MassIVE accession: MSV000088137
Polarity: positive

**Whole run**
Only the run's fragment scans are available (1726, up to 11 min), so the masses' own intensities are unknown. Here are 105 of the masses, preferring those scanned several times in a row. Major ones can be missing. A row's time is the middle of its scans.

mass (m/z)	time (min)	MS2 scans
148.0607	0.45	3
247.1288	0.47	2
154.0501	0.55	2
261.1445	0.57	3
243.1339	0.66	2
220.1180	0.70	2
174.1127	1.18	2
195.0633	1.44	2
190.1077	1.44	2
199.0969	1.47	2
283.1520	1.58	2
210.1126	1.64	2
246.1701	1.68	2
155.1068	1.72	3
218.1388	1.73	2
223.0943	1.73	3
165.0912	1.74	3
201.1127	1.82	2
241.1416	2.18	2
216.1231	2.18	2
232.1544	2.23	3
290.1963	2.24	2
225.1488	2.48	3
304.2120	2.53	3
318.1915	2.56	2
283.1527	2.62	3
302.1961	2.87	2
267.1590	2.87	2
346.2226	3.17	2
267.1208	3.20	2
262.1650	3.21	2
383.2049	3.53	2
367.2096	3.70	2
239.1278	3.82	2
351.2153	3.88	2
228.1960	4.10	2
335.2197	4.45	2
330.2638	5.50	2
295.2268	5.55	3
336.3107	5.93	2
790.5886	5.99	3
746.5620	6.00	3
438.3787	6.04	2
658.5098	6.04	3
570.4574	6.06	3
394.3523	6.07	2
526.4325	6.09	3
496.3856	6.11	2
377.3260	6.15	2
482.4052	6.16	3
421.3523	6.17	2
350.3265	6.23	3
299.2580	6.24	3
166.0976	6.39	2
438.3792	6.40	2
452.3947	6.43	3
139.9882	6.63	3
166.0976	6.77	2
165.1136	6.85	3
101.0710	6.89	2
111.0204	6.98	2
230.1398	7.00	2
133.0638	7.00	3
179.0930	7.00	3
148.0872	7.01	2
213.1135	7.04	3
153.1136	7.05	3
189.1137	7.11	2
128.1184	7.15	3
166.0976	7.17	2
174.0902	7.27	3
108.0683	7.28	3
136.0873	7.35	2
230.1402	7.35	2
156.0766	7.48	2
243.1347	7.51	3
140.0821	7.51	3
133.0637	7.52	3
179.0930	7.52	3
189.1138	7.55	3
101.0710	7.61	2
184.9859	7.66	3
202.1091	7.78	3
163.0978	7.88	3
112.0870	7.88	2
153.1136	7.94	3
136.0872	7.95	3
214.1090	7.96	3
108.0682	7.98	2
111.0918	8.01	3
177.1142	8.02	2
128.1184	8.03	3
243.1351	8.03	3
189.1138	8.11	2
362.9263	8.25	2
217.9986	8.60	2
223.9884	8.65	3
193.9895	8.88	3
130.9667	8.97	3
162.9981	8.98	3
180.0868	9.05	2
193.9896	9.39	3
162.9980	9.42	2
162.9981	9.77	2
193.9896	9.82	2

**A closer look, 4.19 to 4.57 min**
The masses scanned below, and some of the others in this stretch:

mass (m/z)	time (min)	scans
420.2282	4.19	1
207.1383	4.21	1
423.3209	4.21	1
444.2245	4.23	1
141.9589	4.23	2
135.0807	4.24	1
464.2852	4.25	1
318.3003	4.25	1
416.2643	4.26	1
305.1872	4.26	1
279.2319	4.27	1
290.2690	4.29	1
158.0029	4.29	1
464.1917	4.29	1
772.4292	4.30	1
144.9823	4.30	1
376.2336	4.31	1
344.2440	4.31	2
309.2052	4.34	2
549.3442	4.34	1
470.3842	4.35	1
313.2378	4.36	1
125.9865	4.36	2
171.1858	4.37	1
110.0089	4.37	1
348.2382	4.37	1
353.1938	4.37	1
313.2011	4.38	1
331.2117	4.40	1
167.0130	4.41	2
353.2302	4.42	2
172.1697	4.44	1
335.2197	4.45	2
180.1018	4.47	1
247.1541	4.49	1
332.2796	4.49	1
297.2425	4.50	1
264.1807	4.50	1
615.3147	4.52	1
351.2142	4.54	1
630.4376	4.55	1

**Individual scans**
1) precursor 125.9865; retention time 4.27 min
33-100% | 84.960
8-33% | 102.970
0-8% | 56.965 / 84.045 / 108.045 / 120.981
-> Likely calcium adduct ion: CaC3H4NO2+. Confidence 0.65.

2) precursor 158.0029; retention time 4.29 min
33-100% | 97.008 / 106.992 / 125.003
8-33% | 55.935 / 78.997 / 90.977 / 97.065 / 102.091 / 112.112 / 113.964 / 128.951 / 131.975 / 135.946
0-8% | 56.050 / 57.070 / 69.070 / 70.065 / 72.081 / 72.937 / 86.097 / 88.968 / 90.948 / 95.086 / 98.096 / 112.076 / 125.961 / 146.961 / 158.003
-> No formula scored well. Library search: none.

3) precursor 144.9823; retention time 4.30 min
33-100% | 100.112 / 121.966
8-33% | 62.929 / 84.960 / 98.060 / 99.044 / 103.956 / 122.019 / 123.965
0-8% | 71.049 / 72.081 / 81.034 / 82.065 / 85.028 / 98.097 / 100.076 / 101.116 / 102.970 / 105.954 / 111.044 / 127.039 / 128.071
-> Likely inorganic or metal-containing ion. A better scan would help confirm this. Confidence 0.78.

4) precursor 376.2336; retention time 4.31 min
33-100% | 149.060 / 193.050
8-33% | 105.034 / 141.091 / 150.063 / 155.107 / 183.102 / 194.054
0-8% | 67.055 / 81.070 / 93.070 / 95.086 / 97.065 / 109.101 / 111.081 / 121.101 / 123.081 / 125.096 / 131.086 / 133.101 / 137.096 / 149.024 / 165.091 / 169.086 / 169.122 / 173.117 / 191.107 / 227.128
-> Small ions: 173.117 C9H17O3+, 165.091 C10H13O2+, 155.107 C9H15O2+, 141.091 C8H13O2+, 137.096 C9H13O+, 125.096 C8H13O+, 121.101 C9H13+, 109.101 C8H13+, 95.086 C7H11+. No formula scored well. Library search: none.

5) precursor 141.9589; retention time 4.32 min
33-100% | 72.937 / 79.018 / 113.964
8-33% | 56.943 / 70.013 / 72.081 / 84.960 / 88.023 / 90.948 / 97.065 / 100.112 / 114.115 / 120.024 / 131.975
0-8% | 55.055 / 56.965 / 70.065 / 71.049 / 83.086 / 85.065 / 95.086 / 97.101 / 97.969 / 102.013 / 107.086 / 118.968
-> Likely iron adduct ion: FeC3H4NO2+. Confidence 0.97.

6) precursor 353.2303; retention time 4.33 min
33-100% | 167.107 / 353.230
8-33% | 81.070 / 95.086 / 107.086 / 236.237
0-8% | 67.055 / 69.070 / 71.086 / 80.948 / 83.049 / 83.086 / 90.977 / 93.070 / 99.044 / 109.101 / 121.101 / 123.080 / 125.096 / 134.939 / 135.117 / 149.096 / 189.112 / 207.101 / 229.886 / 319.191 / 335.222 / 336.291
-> Ion formula probably C18H34NaO5+. A better scan would help confirm this. Confidence 0.87.
Peaks:
67.055 = C5H7+
69.070 = C5H9+
71.086 = C5H11+
81.070 = C6H9+
83.049 = C5H7O+
83.086 = C6H11+
93.070 = C7H9+
95.086 = C7H11+
99.044 = C5H7O2+
107.086 = C8H11+
109.101 = C8H13+
121.101 = C9H13+
123.080 = C8H11O+
125.096 = C8H13O+
135.117 = C10H15+
149.096 = C10H13O+
167.107 = C10H15O2+
189.112 = C9H17O4+ (C9H17NaO lost)
353.230 = precursor

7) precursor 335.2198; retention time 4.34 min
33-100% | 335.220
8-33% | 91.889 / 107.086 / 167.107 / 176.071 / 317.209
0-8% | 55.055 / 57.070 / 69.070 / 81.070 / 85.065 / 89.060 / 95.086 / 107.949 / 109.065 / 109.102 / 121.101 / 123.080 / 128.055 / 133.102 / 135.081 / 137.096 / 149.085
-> Ion formula probably C18H32NaO4+. A better scan would help confirm this. Confidence 0.75.
Peaks:
55.055 = C4H7+
57.070 = C4H9+
69.070 = C5H9+
81.070 = C6H9+
85.065 = C5H9O+
95.086 = C7H11+
107.086 = C8H11+
109.065 = C7H9O+
109.102 = C8H13+
121.101 = C9H13+
123.080 = C8H11O+
133.102 = C10H13+
135.081 = C9H11O+
137.096 = C9H13O+ (C9H19NaO3 lost)
167.107 = C10H15O2+ (C8H17NaO2 lost)
317.209 = C18H30NaO3+ (H2O lost)
335.220 = precursor
Ranked candidates for C18H32O4 [M+Na]+:
CCCCCC1OC1CC1OC1CCCCCCCC(=O)O: 0.12
something else: 0.88

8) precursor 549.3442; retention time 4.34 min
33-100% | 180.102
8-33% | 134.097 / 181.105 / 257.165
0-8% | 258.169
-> Small ions: 134.097 C9H12N+. Ranked ion formulas (unconfirmed): C32H45N4O4+, score 0.10. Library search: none.

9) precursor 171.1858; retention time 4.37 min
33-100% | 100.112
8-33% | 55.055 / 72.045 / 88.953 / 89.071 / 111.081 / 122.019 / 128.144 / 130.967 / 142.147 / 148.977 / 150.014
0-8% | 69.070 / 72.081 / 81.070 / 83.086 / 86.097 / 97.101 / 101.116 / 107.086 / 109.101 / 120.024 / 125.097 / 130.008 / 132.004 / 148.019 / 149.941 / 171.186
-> Likely formula C10H22N2 ([M+H]+, ion C10H23N2+). Confidence 0.84.
Peaks:
55.055 = C4H7+ (C6H16N2 lost)
69.070 = C5H9+ (C5H14N2 lost)
72.081 = C4H10N+ (C6H13N lost)
83.086 = C6H11+ (C4H12N2 lost)
86.097 = C5H12N+ (C5H11N lost)
97.101 = C7H13+ (C3H10N2 lost)
100.112 = C6H14N+ (C4H9N lost)
128.144 = C8H18N+ (C2H5N lost)
171.186 = precursor

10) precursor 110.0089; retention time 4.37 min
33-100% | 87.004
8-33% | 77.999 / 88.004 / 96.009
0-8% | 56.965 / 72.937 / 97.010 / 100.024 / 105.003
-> Likely magnesium adduct ion: MgC3H4NO2+. Confidence 0.94.

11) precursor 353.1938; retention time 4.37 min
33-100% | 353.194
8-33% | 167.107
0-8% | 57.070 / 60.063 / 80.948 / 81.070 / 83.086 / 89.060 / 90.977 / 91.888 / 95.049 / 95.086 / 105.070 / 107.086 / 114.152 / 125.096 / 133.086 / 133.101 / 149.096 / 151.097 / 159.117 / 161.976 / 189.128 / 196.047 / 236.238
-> Likely formula C17H30O6 ([M+Na]+, ion C17H30NaO6+). Confidence 0.90. Likely class: Fatty Acyls. This ion alone may not settle the call.
Peaks:
57.070 = C4H9+
81.070 = C6H9+
83.086 = C6H11+
89.060 = C4H9O2+
95.049 = C6H7O+
95.086 = C7H11+
105.070 = C8H9+
107.086 = C8H11+
125.096 = C8H13O+
133.086 = C6H13O3+
133.101 = C10H13+
149.096 = C10H13O+
151.097 = C6H15O4+
159.117 = C12H15+
167.107 = C10H15O2+ (C7H15NaO4 lost)
189.128 = C13H17O+
353.194 = precursor

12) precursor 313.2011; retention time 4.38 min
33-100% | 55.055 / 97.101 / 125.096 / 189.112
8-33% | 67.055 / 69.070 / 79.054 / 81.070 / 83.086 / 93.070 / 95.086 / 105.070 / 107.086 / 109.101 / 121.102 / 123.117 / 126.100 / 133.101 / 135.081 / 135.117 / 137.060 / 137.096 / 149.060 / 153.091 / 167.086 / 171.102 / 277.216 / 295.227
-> Ion formula probably C17H29O5+. Confidence 0.88.
Peaks:
55.055 = C4H7+
67.055 = C5H7+
69.070 = C5H9+
79.054 = C6H7+
81.070 = C6H9+
83.086 = C6H11+
93.070 = C7H9+
95.086 = C7H11+
97.101 = C7H13+
105.070 = C8H9+
107.086 = C8H11+
109.101 = C8H13+
121.102 = C9H13+ (C8H16O5 lost)
123.117 = C9H15+ (C8H14O5 lost)
125.096 = C8H13O+ (C9H16O4 lost)
133.101 = C10H13+ (C7H16O5 lost)
135.081 = C9H11O+ (C8H18O4 lost)
135.117 = C10H15+ (C7H14O5 lost)
137.060 = C8H9O2+ (C9H20O3 lost)
137.096 = C9H13O+ (C8H16O4 lost)
149.060 = C9H9O2+
153.091 = C9H13O2+ (C8H16O3 lost)
167.086 = C13H11+
171.102 = C9H15O3+ (C8H14O2 lost)
189.112 = C9H17O4+ (C8H12O lost)

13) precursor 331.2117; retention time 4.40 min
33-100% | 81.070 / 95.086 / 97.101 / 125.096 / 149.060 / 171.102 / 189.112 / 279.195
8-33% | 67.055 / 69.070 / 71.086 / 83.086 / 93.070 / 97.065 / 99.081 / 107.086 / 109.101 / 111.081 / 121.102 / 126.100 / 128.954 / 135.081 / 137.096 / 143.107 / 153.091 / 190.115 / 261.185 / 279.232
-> Elutes with scan 11, and the two masses fit one molecule, C17H30O6, as [M+Na]+ there and [M+H]+ here. That would make the ion C17H31O6+.
Peaks:
67.055 = C5H7+
69.070 = C5H9+
71.086 = C5H11+
81.070 = C6H9+
83.086 = C6H11+
93.070 = C7H9+
95.086 = C7H11+
97.065 = C6H9O+
97.101 = C7H13+
99.081 = C6H11O+
107.086 = C8H11+
109.101 = C8H13+
111.081 = C7H11O+
121.102 = C9H13+
125.096 = C8H13O+
135.081 = C9H11O+
137.096 = C9H13O+ (C8H18O5 lost)
143.107 = C8H15O2+ (C9H16O4 lost)
149.060 = C9H9O2+
153.091 = C9H13O2+ (C8H18O4 lost)
171.102 = C9H15O3+ (C8H16O3 lost)
189.112 = C9H17O4+ (C8H14O2 lost)
Ranked candidates for C17H30O6 [M+H]+:
O=C(O)CCCCCCCOC(=O)CCCCCCCC(=O)O (in silico): 0.10
something else: 0.90

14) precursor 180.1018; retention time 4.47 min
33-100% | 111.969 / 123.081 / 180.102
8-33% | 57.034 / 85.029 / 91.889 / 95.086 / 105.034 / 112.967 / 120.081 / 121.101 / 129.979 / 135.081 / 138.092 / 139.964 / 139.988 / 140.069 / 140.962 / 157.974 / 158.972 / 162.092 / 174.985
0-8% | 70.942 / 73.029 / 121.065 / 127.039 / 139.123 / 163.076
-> Ion formula probably C10H14NO2+.

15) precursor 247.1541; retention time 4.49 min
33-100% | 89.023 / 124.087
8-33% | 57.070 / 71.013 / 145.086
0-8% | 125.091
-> [M+H]+ of C12H22O5; best candidate, uncertain: dibutyl (s)-malate, CCCCOC(=O)CC(O)C(=O)OCCCC. Confidence 0.67. Likely class: Hydroxy acids and derivatives.
Peaks:
57.070 = C4H9+ (C8H14O5 lost)
71.013 = C3H3O2+ (C9H20O3 lost)
89.023 = C3H5O3+ (C9H18O2 lost)
145.086 = C7H13O3+ (C5H10O2 lost)
Ranked candidates for C12H22O5 [M+H]+:
dibutyl (s)-malate, CCCCOC(=O)CC(O)C(=O)OCCCC: 0.67
something else: 0.33

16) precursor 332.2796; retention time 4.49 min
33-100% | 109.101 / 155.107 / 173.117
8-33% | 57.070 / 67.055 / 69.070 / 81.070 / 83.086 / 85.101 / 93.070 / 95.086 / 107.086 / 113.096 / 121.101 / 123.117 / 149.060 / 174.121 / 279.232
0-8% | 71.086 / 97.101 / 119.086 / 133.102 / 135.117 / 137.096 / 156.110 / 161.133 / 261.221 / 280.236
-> Likely formula C18H34O4 ([M+NH4]+, ion C18H38NO4+). Confidence 0.84. Likely class: Fatty Acyls.
Peaks:
57.070 = C4H9+
67.055 = C5H7+
69.070 = C5H9+
71.086 = C5H11+
81.070 = C6H9+
83.086 = C6H11+
85.101 = C6H13+
93.070 = C7H9+
95.086 = C7H11+
97.101 = C7H13+
107.086 = C8H11+
109.101 = C8H13+
113.096 = C7H13O+
119.086 = C9H11+
121.101 = C9H13+
123.117 = C9H15+
133.102 = C10H13+
135.117 = C10H15+
137.096 = C9H13O+
155.107 = C9H15O2+
161.133 = C12H17+
173.117 = C9H17O3+ (C9H21NO lost)
261.221 = C18H29O+
279.232 = C18H31O2+ (2 H2O + NH3 lost)

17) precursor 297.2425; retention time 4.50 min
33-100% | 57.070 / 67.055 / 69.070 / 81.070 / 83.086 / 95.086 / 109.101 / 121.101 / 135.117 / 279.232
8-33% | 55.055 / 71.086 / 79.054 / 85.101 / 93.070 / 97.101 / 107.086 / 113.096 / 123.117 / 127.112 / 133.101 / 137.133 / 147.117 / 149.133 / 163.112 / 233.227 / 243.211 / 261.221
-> Elutes with scan 16, and the two masses fit one molecule, C18H34O4, as [M+NH4]+ there and [M+H-H2O]+ here. A weak lead: FA 18:1;O2, C18H34O4, [M+H-H2O]+. Confidence 0.54.
Peaks:
55.055 = C4H7+
57.070 = C4H9+
67.055 = C5H7+
69.070 = C5H9+
71.086 = C5H11+
79.054 = C6H7+
81.070 = C6H9+
83.086 = C6H11+
85.101 = C6H13+
93.070 = C7H9+
95.086 = C7H11+
97.101 = C7H13+
107.086 = C8H11+ (C10H22O3 lost)
109.101 = C8H13+ (C10H20O3 lost)
113.096 = C7H13O+ (C11H20O2 lost)
121.101 = C9H13+ (C9H20O3 lost)
123.117 = C9H15+ (C9H18O3 lost)
127.112 = C8H15O+ (C10H18O2 lost)
133.101 = C10H13+
135.117 = C10H15+ (C8H18O3 lost)
137.133 = C10H17+ (C8H16O3 lost)
147.117 = C11H15+
149.133 = C11H17+ (C7H16O3 lost)
163.112 = C11H15O+
233.227 = C17H29+ (CH2O2 + H2O lost)
243.211 = C18H27+ (3 H2O lost)
261.221 = C18H29O+ (2 H2O lost)
279.232 = C18H31O2+ (H2O lost)

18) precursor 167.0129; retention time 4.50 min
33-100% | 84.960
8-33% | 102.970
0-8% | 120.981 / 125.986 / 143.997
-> Likely inorganic or metal-containing ion. Confidence 0.80.

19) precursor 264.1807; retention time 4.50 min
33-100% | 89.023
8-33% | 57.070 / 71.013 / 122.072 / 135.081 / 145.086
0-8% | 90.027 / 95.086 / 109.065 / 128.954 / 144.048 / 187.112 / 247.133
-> Comes out with scan 15, and the two masses fit one molecule, C12H22O5, as [M+H]+ there and [M+NH4]+ here. [M+NH4]+ of C12H22O5; best candidate, uncertain: dibutyl (s)-malate, CCCCOC(=O)CC(O)C(=O)OCCCC. Confidence 0.70.
Peaks:
57.070 = C4H9+
71.013 = C3H3O2+
89.023 = C3H5O3+ (C9H21NO2 lost)
135.081 = C9H11O+
145.086 = C7H13O3+ (C5H13NO2 lost)
Ranked candidates for C12H22O5 [M+NH4]+:
dibutyl (s)-malate, CCCCOC(=O)CC(O)C(=O)OCCCC: 0.70
something else: 0.30

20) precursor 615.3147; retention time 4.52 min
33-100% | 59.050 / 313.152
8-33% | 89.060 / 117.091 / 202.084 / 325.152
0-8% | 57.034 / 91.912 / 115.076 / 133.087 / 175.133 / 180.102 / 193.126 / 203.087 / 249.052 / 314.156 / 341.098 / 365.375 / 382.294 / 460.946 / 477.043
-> [M+Na]+ of C33H44N4O6; best candidate, uncertain: Urobilinogen, CCC1=C(C)C(Cc2[nH]c(Cc3[nH]c(CC4NC(=O)C(C)=C4CC)c(C)c3CCC(=O)O)c(CCC(=O)O)c2C)NC1=O. Confidence 0.67. Likely class: Tetrapyrroles and derivatives. A better scan would help confirm this.
Peaks:
57.034 = C3H5O+
59.050 = C3H7O+
115.076 = C6H11O2+
117.091 = C6H13O2+
175.133 = C9H19O3+
180.102 = C10H14NO2+
202.084 = C10H13NNaO2+
Ranked candidates for C33H44N4O6 [M+Na]+:
Urobilinogen, CCC1=C(C)C(Cc2[nH]c(Cc3[nH]c(CC4NC(=O)C(C)=C4CC)c(C)c3CCC(=O)O)c(CCC(=O)O)c2C)NC1=O: 0.67
CCC1=C(C)C(Cc2[nH]c(Cc3[nH]c(CC4NC(=O)C(CC)=C4C)c(C)c3CCC(=O)O)c(CCC(=O)O)c2C)NC1=O: 0.06
something else: 0.27

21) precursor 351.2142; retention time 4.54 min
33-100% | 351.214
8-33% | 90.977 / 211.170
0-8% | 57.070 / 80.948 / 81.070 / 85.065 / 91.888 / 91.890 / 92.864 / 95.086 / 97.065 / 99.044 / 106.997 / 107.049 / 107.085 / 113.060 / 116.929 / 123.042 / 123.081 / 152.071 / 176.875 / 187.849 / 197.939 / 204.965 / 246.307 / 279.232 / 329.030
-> Likely formula C18H32O5 ([M+Na]+, ion C18H32NaO5+). A better scan would help confirm this. Confidence 0.75.
Peaks:
57.070 = C4H9+
81.070 = C6H9+
85.065 = C5H9O+
95.086 = C7H11+
97.065 = C6H9O+
99.044 = C5H7O2+
106.997 = C2H3O5+
107.049 = C7H7O+
107.085 = C8H11+
113.060 = C6H9O2+
123.042 = C5H8NaO2+
123.081 = C8H11O+
211.170 = C13H23O2+ (C5H9NaO3 lost)
351.214 = precursor

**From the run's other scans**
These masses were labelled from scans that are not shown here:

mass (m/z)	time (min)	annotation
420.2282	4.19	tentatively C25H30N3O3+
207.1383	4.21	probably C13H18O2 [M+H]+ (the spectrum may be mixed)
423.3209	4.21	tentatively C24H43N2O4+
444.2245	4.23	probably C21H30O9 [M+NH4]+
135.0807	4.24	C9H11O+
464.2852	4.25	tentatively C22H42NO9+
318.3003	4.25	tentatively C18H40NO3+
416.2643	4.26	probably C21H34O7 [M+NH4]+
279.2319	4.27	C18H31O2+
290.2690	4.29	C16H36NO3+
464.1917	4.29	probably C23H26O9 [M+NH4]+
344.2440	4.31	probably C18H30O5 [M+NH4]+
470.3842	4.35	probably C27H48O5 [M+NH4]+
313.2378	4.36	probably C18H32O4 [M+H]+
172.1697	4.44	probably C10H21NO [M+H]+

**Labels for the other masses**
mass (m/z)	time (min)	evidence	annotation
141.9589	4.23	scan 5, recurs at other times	probably an iron adduct ion (perhaps background, or a peak's tail)
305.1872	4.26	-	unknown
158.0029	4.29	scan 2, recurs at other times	unknown (perhaps background, or a peak's tail)
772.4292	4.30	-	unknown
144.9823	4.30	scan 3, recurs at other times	probably an inorganic or metal-containing ion (perhaps background, or a peak's tail)
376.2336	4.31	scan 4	unknown
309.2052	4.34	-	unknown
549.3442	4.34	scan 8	unknown
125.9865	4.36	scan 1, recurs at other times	probably a calcium adduct ion (perhaps background, or a peak's tail)
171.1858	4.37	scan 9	probably C10H22N2 [M+H]+
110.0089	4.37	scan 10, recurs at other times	probably a magnesium adduct ion (perhaps background, or a peak's tail)
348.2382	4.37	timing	probably [M+NH4]+ of the molecule that gives 331.2117 (C17H30O6)
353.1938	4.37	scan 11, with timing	probably [M+Na]+ of the molecule that gives 331.2117 (C17H30O6)
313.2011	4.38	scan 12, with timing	probably [M+H-H2O]+ of the molecule that gives 331.2117 (C17H30O6)
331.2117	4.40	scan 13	probably C17H30O6 [M+H]+
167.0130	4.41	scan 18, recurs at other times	probably an inorganic or metal-containing ion (perhaps background, or a peak's tail)
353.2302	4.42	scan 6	tentatively C18H34NaO5+
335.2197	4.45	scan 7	tentatively C18H32NaO4+
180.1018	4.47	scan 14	tentatively C10H14NO2+
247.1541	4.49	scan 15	tentatively dibutyl (s)-malate, C12H22O5 [M+H]+, usually a lab contaminant
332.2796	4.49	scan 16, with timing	probably [M+NH4]+ of the molecule that gives 297.2425 (tentatively FA 18:1;O2)
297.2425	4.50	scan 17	tentatively FA 18:1;O2, C18H34O4 [M+H-H2O]+
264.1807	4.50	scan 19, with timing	probably [M+NH4]+ of the molecule that gives 247.1541 (tentatively dibutyl (s)-malate), usually a lab contaminant
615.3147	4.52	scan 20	tentatively Urobilinogen, C33H44N4O6 [M+Na]+
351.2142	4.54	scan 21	probably C18H32O5 [M+Na]+
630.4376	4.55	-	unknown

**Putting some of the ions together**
- At 4.40 min, 4 masses probably come from one molecule, C17H30O6: 331.2117 [M+H]+, 353.1938 [M+Na]+, 348.2382 [M+NH4]+ and 313.2011 [M+H-H2O]+.
- At 4.49 min, 2 masses probably come from one molecule, tentatively dibutyl (s)-malate (C12H22O5), usually a lab contaminant: 247.1541 [M+H]+ and 264.1807 [M+NH4]+.
- At 4.50 min, 2 masses probably come from one molecule, tentatively FA 18:1;O2 (C18H34O4): 297.2425 [M+H-H2O]+ and 332.2796 [M+NH4]+.